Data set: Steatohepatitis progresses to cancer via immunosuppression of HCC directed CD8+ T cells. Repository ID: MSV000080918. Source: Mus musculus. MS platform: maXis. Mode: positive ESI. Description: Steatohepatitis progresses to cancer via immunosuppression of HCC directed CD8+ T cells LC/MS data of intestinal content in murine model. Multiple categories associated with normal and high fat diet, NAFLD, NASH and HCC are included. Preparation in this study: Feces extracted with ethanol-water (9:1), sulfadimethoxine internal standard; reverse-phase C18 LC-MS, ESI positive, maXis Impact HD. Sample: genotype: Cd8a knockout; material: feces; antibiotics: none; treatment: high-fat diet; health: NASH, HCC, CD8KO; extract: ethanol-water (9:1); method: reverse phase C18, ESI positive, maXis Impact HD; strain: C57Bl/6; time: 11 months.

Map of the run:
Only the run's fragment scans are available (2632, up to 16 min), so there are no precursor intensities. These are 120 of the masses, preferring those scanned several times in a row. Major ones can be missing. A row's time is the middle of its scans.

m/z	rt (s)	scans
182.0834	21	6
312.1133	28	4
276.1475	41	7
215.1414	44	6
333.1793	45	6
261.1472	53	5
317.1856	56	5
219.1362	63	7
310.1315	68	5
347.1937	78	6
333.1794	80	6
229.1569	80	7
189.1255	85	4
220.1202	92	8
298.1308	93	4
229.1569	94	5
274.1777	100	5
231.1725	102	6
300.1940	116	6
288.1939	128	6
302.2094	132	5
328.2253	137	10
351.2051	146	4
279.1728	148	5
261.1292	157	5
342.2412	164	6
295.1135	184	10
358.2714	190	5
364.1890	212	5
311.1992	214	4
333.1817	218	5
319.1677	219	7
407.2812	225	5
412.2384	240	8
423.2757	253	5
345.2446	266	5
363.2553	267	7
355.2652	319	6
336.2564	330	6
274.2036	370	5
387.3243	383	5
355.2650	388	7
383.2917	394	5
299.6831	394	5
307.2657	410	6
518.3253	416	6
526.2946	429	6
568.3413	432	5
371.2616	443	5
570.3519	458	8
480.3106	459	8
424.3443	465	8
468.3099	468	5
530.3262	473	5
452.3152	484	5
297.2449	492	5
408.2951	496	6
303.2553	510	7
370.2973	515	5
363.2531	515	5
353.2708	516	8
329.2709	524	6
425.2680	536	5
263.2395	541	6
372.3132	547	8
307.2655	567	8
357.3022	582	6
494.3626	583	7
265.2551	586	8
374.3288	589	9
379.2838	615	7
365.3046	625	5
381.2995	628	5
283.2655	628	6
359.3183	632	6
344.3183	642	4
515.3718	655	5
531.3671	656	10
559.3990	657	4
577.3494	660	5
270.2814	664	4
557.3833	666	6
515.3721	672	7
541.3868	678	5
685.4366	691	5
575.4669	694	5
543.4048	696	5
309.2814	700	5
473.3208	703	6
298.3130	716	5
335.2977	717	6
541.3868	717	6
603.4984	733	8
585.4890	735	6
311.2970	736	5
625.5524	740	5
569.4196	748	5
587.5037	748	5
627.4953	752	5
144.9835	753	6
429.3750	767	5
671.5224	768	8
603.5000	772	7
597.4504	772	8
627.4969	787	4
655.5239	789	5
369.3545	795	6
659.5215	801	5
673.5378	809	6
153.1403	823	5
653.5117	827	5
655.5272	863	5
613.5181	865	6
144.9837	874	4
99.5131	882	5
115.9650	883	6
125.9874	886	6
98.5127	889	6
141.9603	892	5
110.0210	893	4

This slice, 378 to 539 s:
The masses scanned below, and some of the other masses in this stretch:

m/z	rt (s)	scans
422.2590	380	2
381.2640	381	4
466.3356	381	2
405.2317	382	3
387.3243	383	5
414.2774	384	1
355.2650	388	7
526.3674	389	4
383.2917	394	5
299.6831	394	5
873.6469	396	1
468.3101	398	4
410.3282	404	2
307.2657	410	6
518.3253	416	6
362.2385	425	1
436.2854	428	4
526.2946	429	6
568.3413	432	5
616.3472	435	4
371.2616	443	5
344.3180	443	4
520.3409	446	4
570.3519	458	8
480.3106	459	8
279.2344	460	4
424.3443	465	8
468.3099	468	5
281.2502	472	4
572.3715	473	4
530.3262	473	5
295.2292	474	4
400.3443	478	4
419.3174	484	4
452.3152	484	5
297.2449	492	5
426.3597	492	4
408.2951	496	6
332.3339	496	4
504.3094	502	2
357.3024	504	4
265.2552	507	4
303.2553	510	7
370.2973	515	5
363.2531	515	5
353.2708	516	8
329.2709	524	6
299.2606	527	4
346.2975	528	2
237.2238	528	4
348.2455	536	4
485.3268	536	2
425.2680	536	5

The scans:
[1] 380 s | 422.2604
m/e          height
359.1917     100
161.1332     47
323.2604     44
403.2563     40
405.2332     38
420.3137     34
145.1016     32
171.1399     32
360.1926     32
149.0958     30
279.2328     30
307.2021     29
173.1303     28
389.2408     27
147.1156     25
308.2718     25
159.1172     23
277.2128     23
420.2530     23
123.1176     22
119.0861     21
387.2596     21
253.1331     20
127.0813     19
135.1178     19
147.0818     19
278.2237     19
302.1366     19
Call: Mass differences fit NH3 to 405.2332. Low-mass fragments fit 135.1178 C10H15+, 123.1176 C9H15+, 119.0861 C9H11+.

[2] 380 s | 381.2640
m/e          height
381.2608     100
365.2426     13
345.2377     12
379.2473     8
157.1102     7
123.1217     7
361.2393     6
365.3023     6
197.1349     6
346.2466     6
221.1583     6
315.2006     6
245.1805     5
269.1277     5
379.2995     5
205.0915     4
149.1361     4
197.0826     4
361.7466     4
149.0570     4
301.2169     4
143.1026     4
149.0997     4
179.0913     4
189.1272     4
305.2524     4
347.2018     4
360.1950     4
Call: Best ion formula, uncertain: C20H38NaO5+. A better scan would help confirm this.

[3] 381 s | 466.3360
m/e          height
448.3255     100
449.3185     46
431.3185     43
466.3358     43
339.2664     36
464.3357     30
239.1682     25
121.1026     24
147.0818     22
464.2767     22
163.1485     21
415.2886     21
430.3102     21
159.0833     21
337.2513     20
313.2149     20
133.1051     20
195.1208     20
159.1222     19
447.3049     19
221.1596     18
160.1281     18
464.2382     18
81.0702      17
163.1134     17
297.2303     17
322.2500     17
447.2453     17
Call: Mass differences fit H2O to 448.3255. Low-mass fragments fit 121.1026 C9H13+, 81.0702 C6H9+.

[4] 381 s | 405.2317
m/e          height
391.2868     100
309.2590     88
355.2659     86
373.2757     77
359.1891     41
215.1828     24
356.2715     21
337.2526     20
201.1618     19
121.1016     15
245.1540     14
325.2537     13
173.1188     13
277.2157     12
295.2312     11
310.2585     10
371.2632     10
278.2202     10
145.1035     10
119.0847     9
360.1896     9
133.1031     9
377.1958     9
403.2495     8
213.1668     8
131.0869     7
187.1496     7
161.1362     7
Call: Mass differences fit C2H6O to 359.1891. Low-mass fragments fit 133.1031 C10H13+, 131.0869 C10H11+.

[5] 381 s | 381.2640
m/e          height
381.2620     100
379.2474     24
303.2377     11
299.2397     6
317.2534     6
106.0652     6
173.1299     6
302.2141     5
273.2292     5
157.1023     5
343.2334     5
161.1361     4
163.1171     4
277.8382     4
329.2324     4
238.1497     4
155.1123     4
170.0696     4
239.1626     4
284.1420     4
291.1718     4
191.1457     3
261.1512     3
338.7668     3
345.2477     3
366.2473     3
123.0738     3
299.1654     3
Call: Best ion formula, uncertain: C20H38NaO5+. A better scan would help confirm this.

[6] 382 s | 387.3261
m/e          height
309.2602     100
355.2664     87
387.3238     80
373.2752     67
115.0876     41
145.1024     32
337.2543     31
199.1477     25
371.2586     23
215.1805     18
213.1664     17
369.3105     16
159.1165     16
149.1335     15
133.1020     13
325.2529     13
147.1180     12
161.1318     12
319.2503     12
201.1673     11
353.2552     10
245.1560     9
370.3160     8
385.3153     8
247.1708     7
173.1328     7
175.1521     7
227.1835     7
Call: Best ion formula, uncertain: C21H43N2O4+. Much of the strong signal is not assigned to this ion.

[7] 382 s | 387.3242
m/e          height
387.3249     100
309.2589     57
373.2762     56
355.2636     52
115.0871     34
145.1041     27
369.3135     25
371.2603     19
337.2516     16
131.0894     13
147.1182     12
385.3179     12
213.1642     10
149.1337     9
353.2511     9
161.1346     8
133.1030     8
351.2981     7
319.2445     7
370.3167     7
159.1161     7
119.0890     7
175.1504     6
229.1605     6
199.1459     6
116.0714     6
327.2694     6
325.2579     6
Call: Best ion formula, uncertain: C21H43N2O4+. Much of the strong signal is not assigned to this ion.

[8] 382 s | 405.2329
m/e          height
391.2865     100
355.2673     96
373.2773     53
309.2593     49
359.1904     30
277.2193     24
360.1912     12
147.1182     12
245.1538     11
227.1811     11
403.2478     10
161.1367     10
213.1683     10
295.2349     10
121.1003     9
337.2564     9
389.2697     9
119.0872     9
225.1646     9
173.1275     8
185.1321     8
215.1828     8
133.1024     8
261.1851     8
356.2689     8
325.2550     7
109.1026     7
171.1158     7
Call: Mass differences fit C2H6O to 359.1904. Low-mass fragments fit 147.1182 C11H15+, 133.1024 C10H13+, 119.0872 C9H11+, 109.1026 C8H13+.

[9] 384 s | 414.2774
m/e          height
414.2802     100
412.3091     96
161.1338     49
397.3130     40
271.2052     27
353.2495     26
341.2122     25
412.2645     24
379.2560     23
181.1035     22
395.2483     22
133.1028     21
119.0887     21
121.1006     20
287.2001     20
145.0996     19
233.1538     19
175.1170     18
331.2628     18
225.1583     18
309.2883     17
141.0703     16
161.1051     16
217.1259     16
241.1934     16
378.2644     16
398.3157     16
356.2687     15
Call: Low-mass fragments fit 161.1338 C12H17+, 133.1028 C10H13+.

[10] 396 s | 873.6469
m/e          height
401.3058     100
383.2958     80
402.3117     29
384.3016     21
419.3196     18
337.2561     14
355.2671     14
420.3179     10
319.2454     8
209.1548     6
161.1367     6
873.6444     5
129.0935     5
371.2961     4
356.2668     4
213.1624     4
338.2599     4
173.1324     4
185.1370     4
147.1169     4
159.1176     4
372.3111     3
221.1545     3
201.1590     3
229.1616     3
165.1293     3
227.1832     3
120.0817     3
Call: The ion is C52H89O10+. Class: Steroids and steroid derivatives.
Fragment ions: 209.1548 C13H21O2+; 319.2454 C24H31+; 337.2561 C24H33O+; 355.2671 C24H35O2+; 371.2961 C25H39O2+; 383.2958 C26H39O2+; 401.3058 C26H41O3+; 419.3196 C26H43O4+; 873.6444 C52H89O10+ precursor

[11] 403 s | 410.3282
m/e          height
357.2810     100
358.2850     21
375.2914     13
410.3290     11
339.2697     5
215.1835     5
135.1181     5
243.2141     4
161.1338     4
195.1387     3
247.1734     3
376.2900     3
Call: [M+NH4]+ of C24H40O4: ChenoDeoxyCholic acid, CC(CCC(=O)O)C1CCC2C3C(O)CC4CC(O)CCC4(C)C3CCC12C, or an isomer much like it. Class: Steroids and steroid derivatives.
Fragment ions: 135.1181 C10H15+; 339.2697 C24H35O+; 357.2810 C24H37O2+ (2 H2O + NH3 lost); 375.2914 C24H39O3+ (H2O + NH3 lost); 410.3290 C24H44NO4+ precursor

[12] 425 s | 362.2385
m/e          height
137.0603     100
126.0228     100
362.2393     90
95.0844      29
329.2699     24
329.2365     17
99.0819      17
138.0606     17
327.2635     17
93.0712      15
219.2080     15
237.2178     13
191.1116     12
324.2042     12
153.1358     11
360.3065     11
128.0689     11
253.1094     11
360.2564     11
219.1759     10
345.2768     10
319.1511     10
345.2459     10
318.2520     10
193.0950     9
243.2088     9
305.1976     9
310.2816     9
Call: Best ion formula, uncertain: C18H36NO4S+.
Fragment ions: 93.0712 C7H9+; 99.0819 C6H11O+; 126.0228 C2H8NO3S+; 137.0603 C8H9O2+; 138.0606 C4H12NO2S+; 191.1116 C9H19O2S+; 219.1759 C15H23O+; 362.2393 C18H36NO4S+ precursor

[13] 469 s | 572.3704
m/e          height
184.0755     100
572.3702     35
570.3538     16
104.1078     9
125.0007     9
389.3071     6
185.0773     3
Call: Lipid LPC 22:4 (C30H54NO7P, [M+H]+); chains and positions are not fixed.
Fragment ions: 104.1078 C5H14NO+; 125.0007 C2H6O4P+; 389.3071 C25H41O3+; 572.3702 C30H55NO7P+ precursor

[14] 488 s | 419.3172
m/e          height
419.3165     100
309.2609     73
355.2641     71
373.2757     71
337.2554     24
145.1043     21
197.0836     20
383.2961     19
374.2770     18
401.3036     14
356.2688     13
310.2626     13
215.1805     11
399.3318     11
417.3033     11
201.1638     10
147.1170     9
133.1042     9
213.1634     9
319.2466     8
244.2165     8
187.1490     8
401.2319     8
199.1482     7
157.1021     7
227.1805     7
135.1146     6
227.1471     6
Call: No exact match. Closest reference: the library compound, CC(CCC(=O)OCCCCC(O)CO)C1CCC2C3CCC4CC(O)CCC4(C)C3CC(=O)C12C ([M+H]+ 507.3680), shifted by -88.0524 (-C4H8O2). So [M+H]+ of C26H42O4. The link is tentative.
Fragment ions: 147.1170 C11H15+; 157.1021 C12H13+; 187.1490 C14H19+; 199.1482 C15H19+; 201.1638 C15H21+; 213.1634 C16H21+; 215.1805 C16H23+; 227.1805 C17H23+; 309.2609 C23H33+; 319.2466 C24H31+; 337.2554 C24H33O+; 355.2641 C24H35O2+; 373.2757 C24H37O3+ (C2H6O lost); 419.3165 C26H43O4+ precursor

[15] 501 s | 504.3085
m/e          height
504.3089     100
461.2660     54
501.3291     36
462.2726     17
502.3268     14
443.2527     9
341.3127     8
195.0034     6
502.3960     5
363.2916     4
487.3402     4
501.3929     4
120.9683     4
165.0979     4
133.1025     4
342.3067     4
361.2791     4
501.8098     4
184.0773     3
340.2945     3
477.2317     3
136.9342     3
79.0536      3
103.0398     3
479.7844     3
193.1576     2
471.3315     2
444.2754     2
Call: The ion is C23H48NNaO7P+. Class: Glycerophospholipids.
Fragment ions: 103.0398 C4H7O3+; 120.9683 C2H2O4P+; 133.1025 C10H13+; 184.0773 C12H10NO+; 193.1576 C11H22NaO+; 195.0034 C3H9NaO6P+; 443.2527 C21H41NaO6P+ (C2H7NO lost); 461.2660 C21H43NaO7P+ (C2H5N lost); 504.3089 C23H48NNaO7P+ precursor

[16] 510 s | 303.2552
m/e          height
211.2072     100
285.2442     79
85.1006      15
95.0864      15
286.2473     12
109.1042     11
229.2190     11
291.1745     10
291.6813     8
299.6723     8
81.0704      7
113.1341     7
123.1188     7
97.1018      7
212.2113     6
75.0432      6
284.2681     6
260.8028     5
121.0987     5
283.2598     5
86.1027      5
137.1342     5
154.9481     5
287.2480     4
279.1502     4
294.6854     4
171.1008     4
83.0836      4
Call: Tentative: MG 14:0 (C17H34O4, [M+H]+). Class: monoacylglycerol.
Fragment ions: 75.0432 C3H7O2+; 81.0704 C6H9+; 85.1006 C6H13+; 95.0864 C7H11+; 97.1018 C7H13+; 113.1341 C8H17+; 123.1188 C9H15+; 137.1342 C10H17+; 211.2072 C14H27O+ (C3H8O3 lost); 229.2190 C14H29O2+ (C3H6O2 lost); 285.2442 C17H33O3+ (H2O lost)

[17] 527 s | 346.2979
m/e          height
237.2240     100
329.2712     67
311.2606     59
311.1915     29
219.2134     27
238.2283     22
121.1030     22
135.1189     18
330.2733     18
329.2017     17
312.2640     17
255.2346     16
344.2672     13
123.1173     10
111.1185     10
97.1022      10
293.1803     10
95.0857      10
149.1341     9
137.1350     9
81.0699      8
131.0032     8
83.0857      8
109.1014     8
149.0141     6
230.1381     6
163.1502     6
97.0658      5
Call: Probably MG 16:1, C19H36O4, as [M+NH4]+.
Fragment ions: 81.0699 C6H9+; 83.0857 C6H11+; 95.0857 C7H11+; 97.0658 C6H9O+; 97.1022 C7H13+; 109.1014 C8H13+; 111.1185 C8H15+; 121.1030 C9H13+; 123.1173 C9H15+; 135.1189 C10H15+; 149.1341 C11H17+; 163.1502 C12H19+; 219.2134 C16H27+; 237.2240 C16H29O+; 255.2346 C16H31O2+ (C3H9NO2 lost); 311.2606 C19H35O3+ (H2O + NH3 lost); 329.2712 C19H37O4+ (NH3 lost)

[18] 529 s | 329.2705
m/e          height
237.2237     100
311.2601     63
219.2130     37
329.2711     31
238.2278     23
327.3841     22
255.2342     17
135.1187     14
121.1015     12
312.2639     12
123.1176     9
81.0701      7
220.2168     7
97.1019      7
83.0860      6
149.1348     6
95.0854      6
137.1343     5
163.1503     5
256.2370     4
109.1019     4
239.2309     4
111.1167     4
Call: Appears at about the same time as scan 17, and together they fit one molecule, C19H36O4, as [M+NH4]+ there and [M+H]+ here. That would make the ion C19H37O4+.
Fragment ions: 81.0701 C6H9+; 83.0860 C6H11+; 95.0854 C7H11+; 97.1019 C7H13+; 121.1015 C9H13+; 123.1176 C9H15+; 135.1187 C10H15+; 137.1343 C10H17+; 149.1348 C11H17+; 163.1503 C12H19+; 219.2130 C16H27+; 237.2237 C16H29O+ (C3H8O3 lost); 255.2342 C16H31O2+ (C3H6O2 lost); 311.2601 C19H35O3+ (H2O lost); 329.2711 C19H37O4+ precursor

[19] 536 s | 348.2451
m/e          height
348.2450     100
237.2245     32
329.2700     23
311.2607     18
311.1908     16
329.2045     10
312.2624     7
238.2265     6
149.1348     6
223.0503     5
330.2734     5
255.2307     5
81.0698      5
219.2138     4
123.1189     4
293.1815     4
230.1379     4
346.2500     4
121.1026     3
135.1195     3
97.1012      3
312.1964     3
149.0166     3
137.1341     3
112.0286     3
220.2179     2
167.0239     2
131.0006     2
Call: Low-mass fragments fit 149.1348 C11H17+, 137.1341 C10H17+, 123.1189 C9H15+, 121.1026 C9H13+, 97.1012 C7H13+.

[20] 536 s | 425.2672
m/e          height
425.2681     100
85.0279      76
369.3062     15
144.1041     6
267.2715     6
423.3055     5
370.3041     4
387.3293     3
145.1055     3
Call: Tentatively the lipid LPA 17:0 (C20H41O7P, [M+H]+). A better scan would help confirm this.
Fragment ions: 85.0279 C4H5O2+; 267.2715 C18H35O+; 425.2681 C20H42O7P+ precursor

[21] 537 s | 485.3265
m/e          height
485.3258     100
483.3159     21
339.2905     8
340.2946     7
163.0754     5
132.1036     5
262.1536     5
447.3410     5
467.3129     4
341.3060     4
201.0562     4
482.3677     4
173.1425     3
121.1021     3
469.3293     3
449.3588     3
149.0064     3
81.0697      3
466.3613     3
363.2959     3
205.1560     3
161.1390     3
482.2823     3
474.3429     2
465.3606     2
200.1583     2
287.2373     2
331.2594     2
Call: Best ion formula, uncertain: C30H45O5+. A better scan would help confirm this.

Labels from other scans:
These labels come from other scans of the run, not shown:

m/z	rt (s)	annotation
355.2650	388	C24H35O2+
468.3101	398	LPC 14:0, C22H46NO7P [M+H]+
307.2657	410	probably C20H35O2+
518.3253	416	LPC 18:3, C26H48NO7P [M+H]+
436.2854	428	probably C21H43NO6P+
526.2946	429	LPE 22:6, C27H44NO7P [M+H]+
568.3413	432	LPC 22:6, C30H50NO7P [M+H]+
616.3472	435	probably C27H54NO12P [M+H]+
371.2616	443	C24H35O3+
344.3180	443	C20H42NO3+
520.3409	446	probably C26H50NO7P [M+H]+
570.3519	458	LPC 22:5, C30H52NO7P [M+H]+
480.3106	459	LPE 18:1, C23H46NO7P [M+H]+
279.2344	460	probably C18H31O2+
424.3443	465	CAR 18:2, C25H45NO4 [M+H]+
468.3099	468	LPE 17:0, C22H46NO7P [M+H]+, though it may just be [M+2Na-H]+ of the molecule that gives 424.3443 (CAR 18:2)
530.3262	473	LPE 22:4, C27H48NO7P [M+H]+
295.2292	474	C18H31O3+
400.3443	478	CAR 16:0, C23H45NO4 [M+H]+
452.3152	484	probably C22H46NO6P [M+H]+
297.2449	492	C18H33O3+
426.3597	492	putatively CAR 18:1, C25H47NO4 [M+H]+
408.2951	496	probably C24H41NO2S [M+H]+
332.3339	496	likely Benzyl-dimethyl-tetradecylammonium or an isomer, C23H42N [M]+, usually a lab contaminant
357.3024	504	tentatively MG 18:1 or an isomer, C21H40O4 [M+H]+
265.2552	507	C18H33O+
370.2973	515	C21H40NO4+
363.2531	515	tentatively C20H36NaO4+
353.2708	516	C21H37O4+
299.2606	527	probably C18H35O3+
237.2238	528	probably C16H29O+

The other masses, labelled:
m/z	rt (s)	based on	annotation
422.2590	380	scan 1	no label
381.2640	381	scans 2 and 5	tentatively C20H38NaO5+
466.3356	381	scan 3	no label
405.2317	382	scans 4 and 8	no label
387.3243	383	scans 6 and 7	tentatively C21H43N2O4+ (the spectrum may be mixed)
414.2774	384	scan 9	no label
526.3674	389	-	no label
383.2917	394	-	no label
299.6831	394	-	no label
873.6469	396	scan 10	C52H89O10+
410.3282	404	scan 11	ChenoDeoxyCholic acid or an isomer, C24H40O4 [M+NH4]+
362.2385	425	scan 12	tentatively C18H36NO4S+
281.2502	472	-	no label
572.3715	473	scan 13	LPC 22:4, C30H54NO7P [M+H]+
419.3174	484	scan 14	probably C26H42O4 [M+H]+
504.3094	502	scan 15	C23H48NNaO7P+
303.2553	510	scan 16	tentatively MG 14:0 or an isomer, C17H34O4 [M+H]+
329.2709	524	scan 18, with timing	probably [M+H]+ of the molecule that gives 346.2975 (likely MG 16:1)
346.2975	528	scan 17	likely MG 16:1, C19H36O4 [M+NH4]+
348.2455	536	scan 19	no label
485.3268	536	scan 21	tentatively C30H45O5+
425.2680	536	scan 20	tentatively LPA 17:0, C20H41O7P [M+H]+

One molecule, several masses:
- At 528 s, 2 masses probably come from one molecule, likely MG 16:1 (C19H36O4): 346.2975 [M+NH4]+ and 329.2709 [M+H]+.